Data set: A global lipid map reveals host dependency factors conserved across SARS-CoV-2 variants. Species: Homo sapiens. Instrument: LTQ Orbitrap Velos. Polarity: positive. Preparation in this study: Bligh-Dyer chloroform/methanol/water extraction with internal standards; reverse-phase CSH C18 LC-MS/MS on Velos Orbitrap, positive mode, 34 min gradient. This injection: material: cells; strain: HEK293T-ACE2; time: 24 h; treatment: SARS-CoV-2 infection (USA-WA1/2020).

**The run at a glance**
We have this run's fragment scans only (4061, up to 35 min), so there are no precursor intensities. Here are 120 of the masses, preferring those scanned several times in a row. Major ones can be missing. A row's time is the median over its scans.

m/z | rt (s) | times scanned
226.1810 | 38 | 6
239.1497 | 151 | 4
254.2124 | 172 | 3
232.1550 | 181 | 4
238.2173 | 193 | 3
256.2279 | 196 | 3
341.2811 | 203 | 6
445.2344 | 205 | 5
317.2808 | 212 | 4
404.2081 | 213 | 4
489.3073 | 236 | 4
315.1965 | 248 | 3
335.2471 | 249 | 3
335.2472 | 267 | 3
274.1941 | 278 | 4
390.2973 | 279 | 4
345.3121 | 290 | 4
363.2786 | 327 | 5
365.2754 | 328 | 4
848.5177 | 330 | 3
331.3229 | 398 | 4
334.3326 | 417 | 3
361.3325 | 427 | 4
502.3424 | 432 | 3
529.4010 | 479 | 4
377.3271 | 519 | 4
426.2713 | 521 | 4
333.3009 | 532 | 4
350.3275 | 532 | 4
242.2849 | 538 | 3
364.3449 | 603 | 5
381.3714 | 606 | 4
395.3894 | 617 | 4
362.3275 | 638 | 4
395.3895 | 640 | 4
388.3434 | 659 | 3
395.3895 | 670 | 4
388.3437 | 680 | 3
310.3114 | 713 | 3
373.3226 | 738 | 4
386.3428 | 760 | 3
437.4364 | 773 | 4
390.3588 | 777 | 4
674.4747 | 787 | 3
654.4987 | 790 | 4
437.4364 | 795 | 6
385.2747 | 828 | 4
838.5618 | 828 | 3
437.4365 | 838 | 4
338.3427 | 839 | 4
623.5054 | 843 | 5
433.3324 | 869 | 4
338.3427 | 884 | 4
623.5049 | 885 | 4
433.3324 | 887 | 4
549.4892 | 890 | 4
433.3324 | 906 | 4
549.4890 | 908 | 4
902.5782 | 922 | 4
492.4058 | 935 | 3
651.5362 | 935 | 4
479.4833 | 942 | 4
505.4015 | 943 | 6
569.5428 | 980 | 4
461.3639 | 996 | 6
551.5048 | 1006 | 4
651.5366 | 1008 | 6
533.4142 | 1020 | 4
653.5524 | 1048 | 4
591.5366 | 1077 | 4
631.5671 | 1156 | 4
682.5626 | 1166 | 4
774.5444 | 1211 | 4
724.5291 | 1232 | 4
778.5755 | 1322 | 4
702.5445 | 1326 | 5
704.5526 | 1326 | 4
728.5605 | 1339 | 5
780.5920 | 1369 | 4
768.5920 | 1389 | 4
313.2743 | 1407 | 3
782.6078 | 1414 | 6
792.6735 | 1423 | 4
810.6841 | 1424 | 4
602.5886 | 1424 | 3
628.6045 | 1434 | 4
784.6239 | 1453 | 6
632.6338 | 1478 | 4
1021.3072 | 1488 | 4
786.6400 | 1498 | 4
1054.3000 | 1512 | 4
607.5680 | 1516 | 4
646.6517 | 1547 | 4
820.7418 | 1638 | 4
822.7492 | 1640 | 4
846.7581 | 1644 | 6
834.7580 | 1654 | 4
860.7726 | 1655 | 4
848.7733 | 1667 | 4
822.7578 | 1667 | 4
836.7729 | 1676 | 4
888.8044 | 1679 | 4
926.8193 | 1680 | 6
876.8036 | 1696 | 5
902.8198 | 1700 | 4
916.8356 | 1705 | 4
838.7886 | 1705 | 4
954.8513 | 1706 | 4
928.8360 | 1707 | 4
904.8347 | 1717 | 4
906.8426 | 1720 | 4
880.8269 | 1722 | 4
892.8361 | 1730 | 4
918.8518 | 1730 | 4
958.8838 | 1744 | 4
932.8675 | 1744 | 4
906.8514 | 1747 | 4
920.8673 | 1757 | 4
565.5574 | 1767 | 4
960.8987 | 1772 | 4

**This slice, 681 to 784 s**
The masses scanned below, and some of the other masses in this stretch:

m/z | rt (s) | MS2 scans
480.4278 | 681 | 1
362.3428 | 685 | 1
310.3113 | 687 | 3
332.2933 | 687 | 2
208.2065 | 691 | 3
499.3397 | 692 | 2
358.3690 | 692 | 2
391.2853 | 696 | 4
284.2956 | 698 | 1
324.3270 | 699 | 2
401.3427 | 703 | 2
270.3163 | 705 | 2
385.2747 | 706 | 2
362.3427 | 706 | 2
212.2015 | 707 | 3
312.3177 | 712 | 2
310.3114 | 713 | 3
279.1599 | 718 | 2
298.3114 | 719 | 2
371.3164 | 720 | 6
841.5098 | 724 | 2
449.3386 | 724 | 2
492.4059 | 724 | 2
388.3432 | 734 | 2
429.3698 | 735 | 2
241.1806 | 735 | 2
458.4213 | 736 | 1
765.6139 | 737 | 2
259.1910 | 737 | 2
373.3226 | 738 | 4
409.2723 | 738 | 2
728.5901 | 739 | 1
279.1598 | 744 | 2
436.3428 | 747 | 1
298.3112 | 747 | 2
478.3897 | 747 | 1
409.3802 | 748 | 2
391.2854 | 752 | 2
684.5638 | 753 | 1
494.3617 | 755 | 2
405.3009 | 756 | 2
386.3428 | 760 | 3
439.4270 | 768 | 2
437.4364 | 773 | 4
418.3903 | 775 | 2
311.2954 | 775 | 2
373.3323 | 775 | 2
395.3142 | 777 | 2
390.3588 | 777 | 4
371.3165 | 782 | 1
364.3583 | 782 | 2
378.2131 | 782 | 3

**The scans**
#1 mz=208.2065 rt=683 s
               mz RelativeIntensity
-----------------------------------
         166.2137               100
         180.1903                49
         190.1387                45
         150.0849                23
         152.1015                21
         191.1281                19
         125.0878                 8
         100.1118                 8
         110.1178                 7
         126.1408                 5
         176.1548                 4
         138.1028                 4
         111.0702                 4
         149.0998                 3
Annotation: Best ion formula, uncertain: C14H26N+. Much of the strong signal is not assigned to this ion.

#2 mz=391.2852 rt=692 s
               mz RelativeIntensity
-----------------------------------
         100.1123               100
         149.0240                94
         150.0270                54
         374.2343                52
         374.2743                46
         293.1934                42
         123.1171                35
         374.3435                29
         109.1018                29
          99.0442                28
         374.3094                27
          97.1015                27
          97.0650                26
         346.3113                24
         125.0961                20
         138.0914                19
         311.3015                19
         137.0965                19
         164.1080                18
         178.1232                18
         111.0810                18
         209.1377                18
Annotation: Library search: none. No formula scored well. Fragments with one fitting formula: 123.1171 C9H15+, 109.1018 C8H13+, 100.1123 C6H14N+, 97.1015 C7H13+, 97.0650 C6H9O+.

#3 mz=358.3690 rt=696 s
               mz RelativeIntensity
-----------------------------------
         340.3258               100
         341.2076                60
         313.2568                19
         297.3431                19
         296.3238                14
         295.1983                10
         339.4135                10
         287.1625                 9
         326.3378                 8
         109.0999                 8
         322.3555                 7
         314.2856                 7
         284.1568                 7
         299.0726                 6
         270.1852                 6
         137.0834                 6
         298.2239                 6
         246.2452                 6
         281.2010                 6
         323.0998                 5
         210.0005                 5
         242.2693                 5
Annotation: Best ion formula, uncertain: C22H48NO2+.

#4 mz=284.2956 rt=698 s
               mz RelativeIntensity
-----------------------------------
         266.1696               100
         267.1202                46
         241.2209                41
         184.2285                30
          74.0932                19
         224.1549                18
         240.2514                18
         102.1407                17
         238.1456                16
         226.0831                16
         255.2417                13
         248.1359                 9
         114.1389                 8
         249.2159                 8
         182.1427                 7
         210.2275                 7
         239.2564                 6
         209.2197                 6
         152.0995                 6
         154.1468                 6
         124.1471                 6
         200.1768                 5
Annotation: Best ion formula, uncertain: C18H38NO+. Much of the strong signal is not assigned to this ion.

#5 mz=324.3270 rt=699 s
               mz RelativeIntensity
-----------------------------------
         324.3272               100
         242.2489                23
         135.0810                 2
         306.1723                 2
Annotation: Composition C21H42NO+; not identified further.

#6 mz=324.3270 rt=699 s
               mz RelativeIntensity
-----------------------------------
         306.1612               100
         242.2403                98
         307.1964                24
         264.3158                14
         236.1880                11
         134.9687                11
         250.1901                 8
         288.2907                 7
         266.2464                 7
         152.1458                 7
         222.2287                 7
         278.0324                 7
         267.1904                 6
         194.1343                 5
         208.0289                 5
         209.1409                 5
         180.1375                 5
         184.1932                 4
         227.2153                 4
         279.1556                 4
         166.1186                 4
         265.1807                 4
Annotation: Composition C21H42NO+; not identified further. This scan alone may not settle the call. Much of the strong signal is not assigned to this ion.

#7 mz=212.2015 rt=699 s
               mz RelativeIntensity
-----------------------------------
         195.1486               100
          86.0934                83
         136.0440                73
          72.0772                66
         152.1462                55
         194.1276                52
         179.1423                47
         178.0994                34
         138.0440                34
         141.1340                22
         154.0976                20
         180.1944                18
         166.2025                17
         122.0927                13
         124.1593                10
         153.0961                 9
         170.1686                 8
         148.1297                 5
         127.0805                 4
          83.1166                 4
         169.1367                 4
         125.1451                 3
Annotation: Best ion formula, uncertain: C13H26NO+. Much of the strong signal is not assigned to this ion.

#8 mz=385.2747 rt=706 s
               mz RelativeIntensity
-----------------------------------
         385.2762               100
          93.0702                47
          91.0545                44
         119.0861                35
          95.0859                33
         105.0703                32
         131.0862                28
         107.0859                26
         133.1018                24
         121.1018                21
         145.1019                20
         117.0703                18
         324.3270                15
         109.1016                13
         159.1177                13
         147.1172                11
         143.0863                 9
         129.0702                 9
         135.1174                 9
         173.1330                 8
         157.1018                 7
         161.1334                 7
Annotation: Composition C25H37O3+; not identified further.

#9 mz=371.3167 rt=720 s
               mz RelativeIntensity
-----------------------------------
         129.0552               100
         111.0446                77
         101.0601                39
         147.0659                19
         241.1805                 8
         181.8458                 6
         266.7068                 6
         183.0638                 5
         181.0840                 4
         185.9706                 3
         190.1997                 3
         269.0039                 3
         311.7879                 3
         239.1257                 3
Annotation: Level 3: C22H42O4 | [M+H]+ | Di(2-ethylhexyl) adipate or isomer | CCCCC(CC)COC(=O)CCCCC(=O)OCC(CC)CCCC. Belongs to Lipids and lipid-like molecules > Fatty Acyls.

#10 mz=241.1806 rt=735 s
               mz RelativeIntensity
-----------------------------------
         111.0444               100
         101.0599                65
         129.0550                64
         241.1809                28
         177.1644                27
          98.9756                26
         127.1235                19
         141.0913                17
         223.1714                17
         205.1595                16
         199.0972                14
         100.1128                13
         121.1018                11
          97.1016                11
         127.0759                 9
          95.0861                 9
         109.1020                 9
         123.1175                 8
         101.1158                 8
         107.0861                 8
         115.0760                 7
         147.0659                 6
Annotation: Composition C14H25O3+; not identified further.

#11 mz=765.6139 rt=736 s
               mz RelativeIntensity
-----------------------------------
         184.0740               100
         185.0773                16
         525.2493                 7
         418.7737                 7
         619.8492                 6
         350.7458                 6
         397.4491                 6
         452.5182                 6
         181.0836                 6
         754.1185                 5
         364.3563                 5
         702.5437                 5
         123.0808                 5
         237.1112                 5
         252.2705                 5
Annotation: Likely formula C41H82NO8P ([M+NH4]+, ion C41H86N2O8P+). Likely class: Glycerophospholipids.

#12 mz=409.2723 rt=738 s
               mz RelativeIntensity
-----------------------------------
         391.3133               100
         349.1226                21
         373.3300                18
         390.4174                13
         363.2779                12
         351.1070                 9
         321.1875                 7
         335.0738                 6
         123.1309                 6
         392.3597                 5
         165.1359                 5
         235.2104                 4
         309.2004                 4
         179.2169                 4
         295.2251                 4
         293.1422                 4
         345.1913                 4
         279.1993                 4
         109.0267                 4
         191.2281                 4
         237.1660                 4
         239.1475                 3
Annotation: Composition C22H42KO4+; not identified further. This ion alone may not settle the call. Much of the strong signal is not assigned to this ion.

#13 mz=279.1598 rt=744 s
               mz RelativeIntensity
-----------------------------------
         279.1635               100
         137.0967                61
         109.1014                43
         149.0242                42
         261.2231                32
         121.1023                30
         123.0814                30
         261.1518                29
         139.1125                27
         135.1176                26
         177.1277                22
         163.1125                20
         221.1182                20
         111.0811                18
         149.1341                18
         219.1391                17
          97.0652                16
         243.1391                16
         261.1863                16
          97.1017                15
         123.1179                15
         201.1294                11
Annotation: Composition C16H23O4+; not identified further.

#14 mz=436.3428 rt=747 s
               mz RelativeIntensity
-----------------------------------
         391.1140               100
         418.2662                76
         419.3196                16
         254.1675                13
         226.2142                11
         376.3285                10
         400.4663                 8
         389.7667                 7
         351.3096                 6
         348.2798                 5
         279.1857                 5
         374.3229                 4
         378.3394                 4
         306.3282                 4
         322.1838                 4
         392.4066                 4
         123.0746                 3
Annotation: Best ion formula, uncertain: C26H46NO4+. Much of the strong signal is not assigned to this ion.

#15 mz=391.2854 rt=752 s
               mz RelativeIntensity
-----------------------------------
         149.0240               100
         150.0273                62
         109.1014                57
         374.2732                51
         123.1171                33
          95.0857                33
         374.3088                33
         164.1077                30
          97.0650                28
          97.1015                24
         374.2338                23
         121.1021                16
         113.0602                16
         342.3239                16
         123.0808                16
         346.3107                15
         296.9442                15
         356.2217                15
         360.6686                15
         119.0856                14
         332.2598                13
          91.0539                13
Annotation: Composition C24H39O4+; not identified further.

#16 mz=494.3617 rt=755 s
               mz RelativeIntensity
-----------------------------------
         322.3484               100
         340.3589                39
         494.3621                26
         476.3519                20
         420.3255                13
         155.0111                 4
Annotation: Lipid LPE O-20:1 (C25H52NO6P, [M+H]+); chains and positions are not fixed.

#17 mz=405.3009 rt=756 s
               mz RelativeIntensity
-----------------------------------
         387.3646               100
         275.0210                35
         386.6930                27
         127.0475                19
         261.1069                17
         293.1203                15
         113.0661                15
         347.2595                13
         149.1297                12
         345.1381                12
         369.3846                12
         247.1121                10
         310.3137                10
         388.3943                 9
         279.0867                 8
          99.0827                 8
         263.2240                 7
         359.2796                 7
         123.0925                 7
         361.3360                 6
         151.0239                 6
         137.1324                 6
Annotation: Composition C25H41O4+; not identified further. This scan alone may not settle the call. Much of the strong signal is not assigned to this ion.

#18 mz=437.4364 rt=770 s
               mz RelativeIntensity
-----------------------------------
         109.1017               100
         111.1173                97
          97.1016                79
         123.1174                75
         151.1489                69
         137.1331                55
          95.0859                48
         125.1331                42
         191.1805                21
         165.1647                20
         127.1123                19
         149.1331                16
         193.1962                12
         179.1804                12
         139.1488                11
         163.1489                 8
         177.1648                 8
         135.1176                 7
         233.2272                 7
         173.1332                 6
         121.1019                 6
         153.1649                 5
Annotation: Composition C29H57O2+; not identified further.

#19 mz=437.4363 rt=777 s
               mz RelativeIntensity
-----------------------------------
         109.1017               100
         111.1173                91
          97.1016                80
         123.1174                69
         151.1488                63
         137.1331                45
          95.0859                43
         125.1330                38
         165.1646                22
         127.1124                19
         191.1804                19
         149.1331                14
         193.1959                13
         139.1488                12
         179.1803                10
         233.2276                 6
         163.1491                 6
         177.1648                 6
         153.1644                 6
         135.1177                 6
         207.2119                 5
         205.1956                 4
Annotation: Composition C29H57O2+; not identified further.

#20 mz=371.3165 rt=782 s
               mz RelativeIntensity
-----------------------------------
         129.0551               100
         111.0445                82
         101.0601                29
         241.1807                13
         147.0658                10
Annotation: [M+H]+, C22H42O4, CCCCC(CC)COC(=O)CCCCC(=O)OCC(CC)CCCC, Di(2-ethylhexyl) adipate [level 2]. Belongs to Lipids and lipid-like molecules / Fatty Acyls.

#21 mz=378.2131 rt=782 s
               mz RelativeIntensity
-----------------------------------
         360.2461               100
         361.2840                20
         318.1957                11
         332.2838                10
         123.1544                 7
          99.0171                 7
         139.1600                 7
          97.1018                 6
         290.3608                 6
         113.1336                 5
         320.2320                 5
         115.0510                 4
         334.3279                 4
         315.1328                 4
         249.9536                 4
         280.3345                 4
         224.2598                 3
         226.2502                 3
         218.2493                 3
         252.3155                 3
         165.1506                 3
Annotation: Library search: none. No formula scored well. Fragments with one fitting formula: 113.1336 C8H17+, 97.1018 C7H13+.

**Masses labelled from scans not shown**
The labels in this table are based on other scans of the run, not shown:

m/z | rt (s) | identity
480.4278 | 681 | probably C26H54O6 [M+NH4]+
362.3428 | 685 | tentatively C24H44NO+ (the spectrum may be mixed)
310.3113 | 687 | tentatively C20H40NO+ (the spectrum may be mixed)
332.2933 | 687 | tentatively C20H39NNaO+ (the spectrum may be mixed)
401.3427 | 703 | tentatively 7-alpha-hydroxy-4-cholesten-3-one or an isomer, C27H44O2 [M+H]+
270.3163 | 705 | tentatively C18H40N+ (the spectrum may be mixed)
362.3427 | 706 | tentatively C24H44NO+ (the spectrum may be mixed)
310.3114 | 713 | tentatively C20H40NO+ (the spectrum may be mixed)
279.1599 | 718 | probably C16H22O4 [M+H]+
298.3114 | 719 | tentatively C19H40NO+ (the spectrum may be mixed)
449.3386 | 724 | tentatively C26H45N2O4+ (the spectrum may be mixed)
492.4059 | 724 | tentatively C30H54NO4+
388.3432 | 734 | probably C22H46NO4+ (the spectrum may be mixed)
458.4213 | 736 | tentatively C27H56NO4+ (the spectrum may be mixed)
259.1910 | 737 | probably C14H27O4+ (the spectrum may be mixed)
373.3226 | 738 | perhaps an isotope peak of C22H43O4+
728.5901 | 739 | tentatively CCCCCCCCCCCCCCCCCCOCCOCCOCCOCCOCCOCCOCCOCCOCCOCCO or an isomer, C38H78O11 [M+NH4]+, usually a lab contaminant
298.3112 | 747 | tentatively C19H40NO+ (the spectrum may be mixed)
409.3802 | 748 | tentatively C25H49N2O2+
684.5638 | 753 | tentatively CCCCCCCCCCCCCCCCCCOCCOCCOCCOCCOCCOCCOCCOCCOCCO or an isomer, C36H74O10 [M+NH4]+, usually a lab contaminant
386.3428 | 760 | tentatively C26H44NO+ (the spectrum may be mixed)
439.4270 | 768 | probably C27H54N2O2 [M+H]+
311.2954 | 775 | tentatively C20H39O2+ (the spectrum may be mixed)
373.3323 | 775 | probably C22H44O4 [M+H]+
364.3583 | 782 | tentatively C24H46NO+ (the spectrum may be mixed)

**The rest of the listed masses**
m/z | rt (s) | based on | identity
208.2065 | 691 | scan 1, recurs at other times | tentatively C14H26N+ (the spectrum may be mixed) (perhaps background, or a peak's tail)
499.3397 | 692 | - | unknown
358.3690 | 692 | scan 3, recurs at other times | tentatively C22H48NO2+ (perhaps background, or a peak's tail)
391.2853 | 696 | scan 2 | unknown
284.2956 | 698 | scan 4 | tentatively C18H38NO+ (the spectrum may be mixed)
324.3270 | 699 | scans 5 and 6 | C21H42NO+
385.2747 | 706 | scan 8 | C25H37O3+
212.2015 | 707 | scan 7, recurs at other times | tentatively C13H26NO+ (the spectrum may be mixed) (perhaps background, or a peak's tail)
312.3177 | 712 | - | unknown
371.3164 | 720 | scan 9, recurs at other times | tentatively Di(2-ethylhexyl) adipate or an isomer, C22H42O4 [M+H]+, usually a lab contaminant (perhaps background, or a peak's tail)
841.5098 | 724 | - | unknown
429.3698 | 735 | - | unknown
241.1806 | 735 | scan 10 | C14H25O3+
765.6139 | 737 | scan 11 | probably C41H82NO8P [M+NH4]+
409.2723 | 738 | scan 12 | probably C22H42KO4+ (the spectrum may be mixed)
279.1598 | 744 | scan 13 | C16H23O4+
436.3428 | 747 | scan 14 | tentatively C26H46NO4+ (the spectrum may be mixed)
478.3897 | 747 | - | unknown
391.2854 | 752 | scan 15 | C24H39O4+
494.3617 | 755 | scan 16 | LPE O-20:1, C25H52NO6P [M+H]+
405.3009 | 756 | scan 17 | probably C25H41O4+ (the spectrum may be mixed)
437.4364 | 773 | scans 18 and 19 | C29H57O2+
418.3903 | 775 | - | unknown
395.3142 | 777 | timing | probably [M+Na]+ of the molecule that gives 373.3323 (C22H44O4)
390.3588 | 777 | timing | probably [M+NH4]+ of the molecule that gives 373.3323 (C22H44O4)
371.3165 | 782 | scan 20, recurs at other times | putatively Di(2-ethylhexyl) adipate, C22H42O4 [M+H]+, usually a lab contaminant (perhaps background, or a peak's tail)
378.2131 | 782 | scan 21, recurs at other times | unknown (perhaps background, or a peak's tail)

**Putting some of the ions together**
- At 775 s, 3 masses probably come from one molecule, C22H44O4: 373.3323 [M+H]+, 395.3142 [M+Na]+ and 390.3588 [M+NH4]+.